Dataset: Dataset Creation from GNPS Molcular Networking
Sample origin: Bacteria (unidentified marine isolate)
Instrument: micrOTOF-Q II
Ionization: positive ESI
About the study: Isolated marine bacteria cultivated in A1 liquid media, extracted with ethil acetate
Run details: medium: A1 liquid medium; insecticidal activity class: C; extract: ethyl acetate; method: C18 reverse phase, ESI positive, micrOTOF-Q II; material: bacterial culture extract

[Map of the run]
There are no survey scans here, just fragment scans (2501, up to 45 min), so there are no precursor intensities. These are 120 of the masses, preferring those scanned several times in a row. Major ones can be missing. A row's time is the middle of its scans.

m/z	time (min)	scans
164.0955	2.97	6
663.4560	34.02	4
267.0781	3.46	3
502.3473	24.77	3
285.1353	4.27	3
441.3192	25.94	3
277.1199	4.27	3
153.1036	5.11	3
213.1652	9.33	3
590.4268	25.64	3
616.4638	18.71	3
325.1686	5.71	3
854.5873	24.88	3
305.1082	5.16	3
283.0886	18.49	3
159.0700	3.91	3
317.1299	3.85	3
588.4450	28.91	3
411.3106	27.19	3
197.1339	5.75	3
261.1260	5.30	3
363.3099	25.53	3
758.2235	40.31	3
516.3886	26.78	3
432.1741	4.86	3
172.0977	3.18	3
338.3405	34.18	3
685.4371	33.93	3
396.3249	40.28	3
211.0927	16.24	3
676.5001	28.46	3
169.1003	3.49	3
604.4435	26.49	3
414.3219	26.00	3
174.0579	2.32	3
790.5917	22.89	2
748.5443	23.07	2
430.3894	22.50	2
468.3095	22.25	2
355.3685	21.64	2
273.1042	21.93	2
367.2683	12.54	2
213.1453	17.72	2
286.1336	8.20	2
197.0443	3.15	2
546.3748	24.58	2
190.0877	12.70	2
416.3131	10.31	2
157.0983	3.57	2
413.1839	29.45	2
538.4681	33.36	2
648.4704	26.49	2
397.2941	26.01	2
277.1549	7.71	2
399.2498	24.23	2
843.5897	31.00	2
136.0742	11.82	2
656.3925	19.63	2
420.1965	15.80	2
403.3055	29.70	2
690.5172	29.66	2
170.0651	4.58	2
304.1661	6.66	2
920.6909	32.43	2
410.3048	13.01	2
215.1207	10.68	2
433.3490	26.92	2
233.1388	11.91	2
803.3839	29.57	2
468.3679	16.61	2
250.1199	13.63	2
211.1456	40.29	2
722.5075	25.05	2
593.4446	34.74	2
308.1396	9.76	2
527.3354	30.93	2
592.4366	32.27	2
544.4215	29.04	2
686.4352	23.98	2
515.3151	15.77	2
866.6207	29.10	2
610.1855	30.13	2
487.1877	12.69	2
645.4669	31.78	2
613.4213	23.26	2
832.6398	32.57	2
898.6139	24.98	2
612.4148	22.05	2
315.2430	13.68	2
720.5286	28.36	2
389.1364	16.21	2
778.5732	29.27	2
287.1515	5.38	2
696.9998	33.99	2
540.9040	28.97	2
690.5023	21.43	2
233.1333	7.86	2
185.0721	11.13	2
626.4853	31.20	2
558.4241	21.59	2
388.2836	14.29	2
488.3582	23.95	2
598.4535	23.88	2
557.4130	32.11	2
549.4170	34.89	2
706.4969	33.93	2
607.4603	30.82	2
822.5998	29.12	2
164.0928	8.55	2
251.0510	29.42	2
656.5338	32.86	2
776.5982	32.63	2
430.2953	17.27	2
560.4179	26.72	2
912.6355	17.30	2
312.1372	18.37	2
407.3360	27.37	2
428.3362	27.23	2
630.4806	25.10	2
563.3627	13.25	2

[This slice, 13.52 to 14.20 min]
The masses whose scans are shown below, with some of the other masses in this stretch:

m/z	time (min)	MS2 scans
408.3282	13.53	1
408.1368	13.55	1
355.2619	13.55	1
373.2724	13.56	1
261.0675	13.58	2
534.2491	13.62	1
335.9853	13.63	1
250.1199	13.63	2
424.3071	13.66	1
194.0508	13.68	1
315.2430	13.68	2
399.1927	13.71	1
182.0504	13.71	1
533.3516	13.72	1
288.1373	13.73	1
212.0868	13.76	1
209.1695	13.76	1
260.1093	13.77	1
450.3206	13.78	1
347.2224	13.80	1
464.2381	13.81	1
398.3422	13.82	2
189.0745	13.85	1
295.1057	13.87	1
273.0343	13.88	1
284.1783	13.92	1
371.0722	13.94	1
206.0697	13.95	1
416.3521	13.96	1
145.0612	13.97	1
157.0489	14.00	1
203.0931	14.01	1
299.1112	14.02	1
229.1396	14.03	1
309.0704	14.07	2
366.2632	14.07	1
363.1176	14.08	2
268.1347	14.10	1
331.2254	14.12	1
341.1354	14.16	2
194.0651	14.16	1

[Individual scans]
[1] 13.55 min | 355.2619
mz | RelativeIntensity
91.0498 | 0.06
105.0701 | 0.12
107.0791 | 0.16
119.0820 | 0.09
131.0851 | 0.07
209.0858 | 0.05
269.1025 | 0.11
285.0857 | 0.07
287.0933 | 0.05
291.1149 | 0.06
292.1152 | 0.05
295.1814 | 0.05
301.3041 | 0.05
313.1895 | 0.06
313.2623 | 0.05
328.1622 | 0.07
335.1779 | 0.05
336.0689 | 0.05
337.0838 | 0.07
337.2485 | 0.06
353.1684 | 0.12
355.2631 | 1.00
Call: Tentative composition C24H35O2+. This ion alone may not settle the call.

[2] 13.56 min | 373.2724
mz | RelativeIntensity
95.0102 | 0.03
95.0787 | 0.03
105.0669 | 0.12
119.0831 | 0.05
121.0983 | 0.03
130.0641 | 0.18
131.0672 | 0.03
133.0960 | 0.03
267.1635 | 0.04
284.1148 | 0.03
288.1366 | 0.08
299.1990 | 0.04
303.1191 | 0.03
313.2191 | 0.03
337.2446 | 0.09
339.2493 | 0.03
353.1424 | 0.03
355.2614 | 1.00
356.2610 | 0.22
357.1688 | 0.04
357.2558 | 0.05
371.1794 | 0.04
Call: The ion is C24H37O3+. Class: Steroids and steroid derivatives.
Peak assignments: m/z 119.0831 C9H11+; m/z 355.2614 C24H35O2+ loss of H2O

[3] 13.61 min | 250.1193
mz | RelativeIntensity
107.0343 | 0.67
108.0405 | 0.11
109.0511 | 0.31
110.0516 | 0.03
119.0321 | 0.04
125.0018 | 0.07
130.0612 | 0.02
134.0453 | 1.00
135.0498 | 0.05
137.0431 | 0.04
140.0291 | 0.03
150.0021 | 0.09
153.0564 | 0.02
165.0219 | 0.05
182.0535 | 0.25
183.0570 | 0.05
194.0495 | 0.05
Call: Tentative formulas, best first: C12H16N3O3+ 0.57.

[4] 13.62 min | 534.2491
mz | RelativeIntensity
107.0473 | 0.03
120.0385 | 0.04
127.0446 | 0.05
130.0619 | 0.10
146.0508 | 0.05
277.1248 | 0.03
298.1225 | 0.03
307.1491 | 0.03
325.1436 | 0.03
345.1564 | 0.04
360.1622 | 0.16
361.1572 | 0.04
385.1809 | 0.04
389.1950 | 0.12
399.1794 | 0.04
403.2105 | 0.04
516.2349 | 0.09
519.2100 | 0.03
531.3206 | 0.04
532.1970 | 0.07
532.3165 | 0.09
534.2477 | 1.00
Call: Mass differences fit H2O to 516.2349. Tentative formulas, best first: C23H40N3O9S+ 0.13.

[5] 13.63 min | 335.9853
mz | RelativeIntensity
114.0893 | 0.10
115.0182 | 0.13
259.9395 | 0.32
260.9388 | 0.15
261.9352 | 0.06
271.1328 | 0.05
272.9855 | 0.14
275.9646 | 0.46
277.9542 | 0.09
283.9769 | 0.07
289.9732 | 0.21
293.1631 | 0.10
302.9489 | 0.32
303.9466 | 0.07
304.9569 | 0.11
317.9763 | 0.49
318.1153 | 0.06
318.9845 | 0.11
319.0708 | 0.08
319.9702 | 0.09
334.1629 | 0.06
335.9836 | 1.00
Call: Tentative composition C14H11BrNO4+. A better scan would help confirm this.
Peak assignments: m/z 275.9646 C12H7BrNO2+ loss of C2H4O2; m/z 317.9763 C14H9BrNO3+ loss of H2O; m/z 335.9836 C14H11BrNO4+ (precursor)

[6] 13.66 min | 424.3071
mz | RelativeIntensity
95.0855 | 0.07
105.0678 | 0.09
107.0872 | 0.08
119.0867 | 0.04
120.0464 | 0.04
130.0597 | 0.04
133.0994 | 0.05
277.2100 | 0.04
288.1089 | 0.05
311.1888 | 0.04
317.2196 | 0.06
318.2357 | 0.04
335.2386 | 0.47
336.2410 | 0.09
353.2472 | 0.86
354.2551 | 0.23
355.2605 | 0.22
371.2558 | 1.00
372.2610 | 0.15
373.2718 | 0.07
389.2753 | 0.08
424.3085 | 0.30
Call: Likely formula C24H38O5 ([M+NH4]+, ion C24H42NO5+). Class: Steroids and steroid derivatives.
Peak assignments: m/z 95.0855 C7H11+; m/z 105.0678 C8H9+; m/z 133.0994 C10H13+; m/z 335.2386 C24H31O+; m/z 353.2472 C24H33O2+; m/z 371.2558 C24H35O3+ loss of 2 H2O + NH3; m/z 424.3085 C24H42NO5+ (precursor)

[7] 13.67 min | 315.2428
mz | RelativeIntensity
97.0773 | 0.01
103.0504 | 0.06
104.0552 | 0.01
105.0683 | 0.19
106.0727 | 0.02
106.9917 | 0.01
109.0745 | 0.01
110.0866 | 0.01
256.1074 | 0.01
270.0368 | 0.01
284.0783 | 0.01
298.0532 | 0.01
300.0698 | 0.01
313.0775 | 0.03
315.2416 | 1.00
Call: Tentative formulas, best first: C20H31N2O+ 0.25.

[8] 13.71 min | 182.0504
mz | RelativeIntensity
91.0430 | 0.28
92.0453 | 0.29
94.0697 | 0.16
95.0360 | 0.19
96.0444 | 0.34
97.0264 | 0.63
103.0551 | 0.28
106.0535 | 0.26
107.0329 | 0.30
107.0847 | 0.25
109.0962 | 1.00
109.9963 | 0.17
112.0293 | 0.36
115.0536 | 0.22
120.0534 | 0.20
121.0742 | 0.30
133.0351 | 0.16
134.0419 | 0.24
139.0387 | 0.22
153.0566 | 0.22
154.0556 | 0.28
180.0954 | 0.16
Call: Tentative composition C6H8N5S+. A better scan would help confirm this. Some main peaks are unassigned, so the spectrum may be mixed.

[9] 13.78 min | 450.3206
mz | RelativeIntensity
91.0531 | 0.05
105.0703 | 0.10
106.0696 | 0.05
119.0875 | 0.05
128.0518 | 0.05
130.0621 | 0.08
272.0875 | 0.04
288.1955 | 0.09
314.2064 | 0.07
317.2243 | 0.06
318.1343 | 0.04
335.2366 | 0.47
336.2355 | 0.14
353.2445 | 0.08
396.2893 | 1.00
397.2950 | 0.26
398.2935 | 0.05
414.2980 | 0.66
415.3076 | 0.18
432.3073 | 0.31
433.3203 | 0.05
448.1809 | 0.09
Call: Likely formula C26H43NO5 ([M+H]+, ion C26H44NO5+). Class: Steroids and steroid derivatives.
Possible structures for C26H43NO5 [M+H]+ (probability): CC(CCC(=O)OCCN)C1CCC2C3C(=O)CC4CC(O)CCC4(C)C3CC(O)C12C (in silico) (0.17); none of these (0.83)
Peak assignments: m/z 91.0531 C7H7+; m/z 105.0703 C8H9+; m/z 288.1955 C18H26NO2+ loss of C8H18O3; m/z 317.2243 C24H29+; m/z 335.2366 C24H31O+; m/z 353.2445 C24H33O2+; m/z 396.2893 C26H38NO2+ loss of 3 H2O; m/z 414.2980 C26H40NO3+ loss of 2 H2O; m/z 432.3073 C26H42NO4+ loss of H2O

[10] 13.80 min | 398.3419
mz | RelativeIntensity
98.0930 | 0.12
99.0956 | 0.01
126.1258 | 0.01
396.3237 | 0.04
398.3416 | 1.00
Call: The ion is C27H44NO+. A better scan would help confirm this.

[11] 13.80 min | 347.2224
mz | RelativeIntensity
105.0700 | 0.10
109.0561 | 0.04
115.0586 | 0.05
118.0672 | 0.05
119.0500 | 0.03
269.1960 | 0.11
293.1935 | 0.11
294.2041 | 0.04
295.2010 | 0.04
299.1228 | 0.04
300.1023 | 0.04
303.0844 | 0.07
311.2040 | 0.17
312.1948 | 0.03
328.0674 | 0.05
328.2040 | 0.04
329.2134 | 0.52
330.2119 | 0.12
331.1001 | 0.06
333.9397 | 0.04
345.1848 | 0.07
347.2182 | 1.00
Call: The ion is C21H31O4+.

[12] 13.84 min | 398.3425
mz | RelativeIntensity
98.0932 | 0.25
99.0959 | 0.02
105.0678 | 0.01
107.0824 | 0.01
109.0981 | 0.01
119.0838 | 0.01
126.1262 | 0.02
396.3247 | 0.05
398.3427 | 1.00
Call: The ion is C27H44NO+.

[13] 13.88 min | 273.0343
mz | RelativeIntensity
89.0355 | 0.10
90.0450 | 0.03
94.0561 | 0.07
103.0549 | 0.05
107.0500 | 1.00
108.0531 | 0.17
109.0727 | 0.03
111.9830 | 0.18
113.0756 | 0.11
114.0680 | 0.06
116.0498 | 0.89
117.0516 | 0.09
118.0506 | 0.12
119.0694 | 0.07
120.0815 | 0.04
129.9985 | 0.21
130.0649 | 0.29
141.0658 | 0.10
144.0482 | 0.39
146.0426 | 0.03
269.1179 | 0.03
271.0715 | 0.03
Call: Tentative composition C13H9N2O3S+.

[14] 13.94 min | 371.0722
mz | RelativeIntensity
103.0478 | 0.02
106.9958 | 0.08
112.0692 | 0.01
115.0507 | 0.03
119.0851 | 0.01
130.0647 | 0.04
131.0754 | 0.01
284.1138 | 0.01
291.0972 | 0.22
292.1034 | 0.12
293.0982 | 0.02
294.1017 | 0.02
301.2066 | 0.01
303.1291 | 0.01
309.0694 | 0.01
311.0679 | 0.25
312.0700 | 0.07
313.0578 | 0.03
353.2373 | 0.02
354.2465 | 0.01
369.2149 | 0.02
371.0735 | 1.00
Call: Fragments with one fitting formula: 103.0478 C3H7N2O2+. Tentative formulas, best first: C15H19N2O5S2+ 0.09.

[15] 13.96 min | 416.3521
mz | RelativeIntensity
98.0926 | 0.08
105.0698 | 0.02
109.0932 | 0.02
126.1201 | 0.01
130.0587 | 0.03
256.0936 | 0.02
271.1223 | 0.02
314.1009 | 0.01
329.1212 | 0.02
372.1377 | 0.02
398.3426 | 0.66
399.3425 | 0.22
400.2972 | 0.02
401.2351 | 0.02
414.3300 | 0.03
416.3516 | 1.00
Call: Likely formula C27H45NO2 ([M+H]+, ion C27H46NO2+).
Possible structures for C27H45NO2 [M+H]+ (probability): Teinemine, CC1CCC(C(C)C2C(O)CC3C4CC=C5CC(O)CCC5(C)C4CCC32C)NC1 (0.36); Stenophylline B, CC1CCC(C(C)(O)C2CCC3C4CC=C5CC(O)CCC5(C)C4CCC32C)NC1 (0.14); CC1CCC2N(C1)CC1C3CC4C(CCC5CC(O)CCC54C)C3CCC1C2(C)O (0.04); none of these (0.46)
Peak assignments: m/z 398.3426 C27H44NO+ loss of H2O; m/z 416.3516 C27H46NO2+ (precursor)

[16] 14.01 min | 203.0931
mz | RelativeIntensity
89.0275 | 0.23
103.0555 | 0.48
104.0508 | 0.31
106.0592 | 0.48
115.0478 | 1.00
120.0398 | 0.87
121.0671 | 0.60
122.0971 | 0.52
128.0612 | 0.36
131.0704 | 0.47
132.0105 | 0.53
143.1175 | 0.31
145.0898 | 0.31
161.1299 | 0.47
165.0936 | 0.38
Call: Mass differences fit C2H5NO2 to 128.0612. Fragments with one fitting formula: 122.0971 C8H12N+.

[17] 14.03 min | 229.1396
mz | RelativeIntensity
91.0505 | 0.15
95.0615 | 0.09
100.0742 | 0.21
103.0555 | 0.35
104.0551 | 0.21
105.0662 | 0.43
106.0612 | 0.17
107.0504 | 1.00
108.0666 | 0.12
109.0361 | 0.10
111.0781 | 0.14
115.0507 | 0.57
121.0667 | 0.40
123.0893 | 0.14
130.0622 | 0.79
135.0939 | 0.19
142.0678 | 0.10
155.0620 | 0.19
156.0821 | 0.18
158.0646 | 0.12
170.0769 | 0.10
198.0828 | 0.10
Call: Fragments with one fitting formula: 95.0615 C5H7N2+.

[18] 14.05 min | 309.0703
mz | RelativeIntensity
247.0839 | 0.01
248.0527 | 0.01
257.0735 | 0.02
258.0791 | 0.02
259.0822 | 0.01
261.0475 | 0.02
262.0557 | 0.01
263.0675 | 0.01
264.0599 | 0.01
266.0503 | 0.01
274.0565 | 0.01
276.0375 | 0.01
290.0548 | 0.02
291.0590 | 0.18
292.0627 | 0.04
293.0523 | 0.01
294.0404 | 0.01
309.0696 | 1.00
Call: Mass differences fit H2O to 291.0590. Tentative formulas, best first: C13H13N2O7+ 0.57; C17H13N2O2S+ 0.38. Top candidate: [M+H]+ of C13H12N2O7. If C13H13N2O7+: fragment formulas: 291.0590 C13H11N2O6+, 263.0675 C12H11N2O5+, 261.0475 C12H9N2O5+.

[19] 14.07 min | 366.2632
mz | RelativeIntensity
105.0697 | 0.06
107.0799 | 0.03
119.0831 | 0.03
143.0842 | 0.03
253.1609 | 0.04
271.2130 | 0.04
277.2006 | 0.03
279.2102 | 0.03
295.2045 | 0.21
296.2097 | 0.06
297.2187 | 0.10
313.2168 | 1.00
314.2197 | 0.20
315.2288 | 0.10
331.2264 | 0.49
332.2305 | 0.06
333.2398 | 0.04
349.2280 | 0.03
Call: Mass differences fit H2O + NH3 to 331.2264. Tentative formulas, best first: C21H36NO4+ 0.74. If C21H36NO4+: fragments: 331.2264 C21H31O3+, 313.2168 C21H29O2+, 295.2045 C21H27O+, 105.0697 C8H9+.

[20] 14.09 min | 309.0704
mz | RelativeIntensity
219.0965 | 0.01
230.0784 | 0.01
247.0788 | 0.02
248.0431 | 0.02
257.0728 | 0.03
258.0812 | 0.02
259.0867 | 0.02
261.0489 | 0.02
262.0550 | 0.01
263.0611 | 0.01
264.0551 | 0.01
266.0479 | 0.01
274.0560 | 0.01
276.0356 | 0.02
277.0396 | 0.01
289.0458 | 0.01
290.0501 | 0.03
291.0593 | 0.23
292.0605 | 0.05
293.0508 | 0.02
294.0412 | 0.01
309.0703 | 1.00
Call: Mass differences fit H2O to 291.0593. Tentative formulas, best first: C11H14N2NaO7+ 0.55; C14H14FN2O3S+ 0.16. Top candidate: [M+Na]+ of C11H14N2O7. If C11H14N2NaO7+: fragments: 291.0593 C11H12N2NaO6+, 263.0611 C10H12N2NaO5+, 261.0489 C10H10N2NaO5+.

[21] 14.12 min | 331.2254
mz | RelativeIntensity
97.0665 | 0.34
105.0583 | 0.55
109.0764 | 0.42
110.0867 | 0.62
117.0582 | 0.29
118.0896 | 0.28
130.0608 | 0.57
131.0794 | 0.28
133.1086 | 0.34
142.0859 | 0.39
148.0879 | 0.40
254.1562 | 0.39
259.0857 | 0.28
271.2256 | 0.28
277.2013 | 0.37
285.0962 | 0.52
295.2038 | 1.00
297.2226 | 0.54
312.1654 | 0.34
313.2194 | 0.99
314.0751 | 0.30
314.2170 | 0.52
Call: Tentative composition C21H31O3+. This spectrum alone may not be enough to confirm it. Some main peaks are unassigned, so the spectrum may be mixed.

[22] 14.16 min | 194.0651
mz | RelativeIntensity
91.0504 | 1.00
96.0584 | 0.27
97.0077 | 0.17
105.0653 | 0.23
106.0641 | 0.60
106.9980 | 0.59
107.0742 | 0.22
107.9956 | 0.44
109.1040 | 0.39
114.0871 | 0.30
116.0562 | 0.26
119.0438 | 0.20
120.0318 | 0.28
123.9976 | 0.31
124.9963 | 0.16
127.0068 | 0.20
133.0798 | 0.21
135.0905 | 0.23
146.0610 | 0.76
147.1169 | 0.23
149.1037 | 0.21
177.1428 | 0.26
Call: Mass differences fit CH4S to 146.0610.

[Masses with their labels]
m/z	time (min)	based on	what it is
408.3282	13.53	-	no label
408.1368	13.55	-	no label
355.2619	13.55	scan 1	tentatively C24H35O2+
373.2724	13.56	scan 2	C24H37O3+
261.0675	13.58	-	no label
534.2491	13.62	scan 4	no label
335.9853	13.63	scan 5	tentatively C14H11BrNO4+
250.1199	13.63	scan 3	no label
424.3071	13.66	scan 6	probably C24H38O5 [M+NH4]+
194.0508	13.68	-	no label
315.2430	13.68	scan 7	no label
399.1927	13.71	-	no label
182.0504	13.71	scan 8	tentatively C6H8N5S+ (the spectrum may be mixed)
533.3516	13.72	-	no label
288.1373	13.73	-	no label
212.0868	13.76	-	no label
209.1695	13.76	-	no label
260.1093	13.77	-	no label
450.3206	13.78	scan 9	probably C26H43NO5 [M+H]+
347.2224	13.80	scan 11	probably C21H31O4+
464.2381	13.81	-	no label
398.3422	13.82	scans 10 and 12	probably C27H44NO+
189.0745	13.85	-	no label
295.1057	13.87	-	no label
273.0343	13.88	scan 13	tentatively C13H9N2O3S+
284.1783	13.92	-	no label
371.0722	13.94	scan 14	no label
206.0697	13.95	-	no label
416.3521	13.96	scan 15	probably C27H45NO2 [M+H]+
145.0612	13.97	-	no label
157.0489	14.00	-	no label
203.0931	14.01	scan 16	no label
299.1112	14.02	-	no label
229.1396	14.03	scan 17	no label
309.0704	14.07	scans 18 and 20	no label
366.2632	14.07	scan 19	no label
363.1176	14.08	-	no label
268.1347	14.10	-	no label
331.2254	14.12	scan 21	tentatively C21H31O3+ (the spectrum may be mixed)
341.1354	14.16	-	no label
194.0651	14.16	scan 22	no label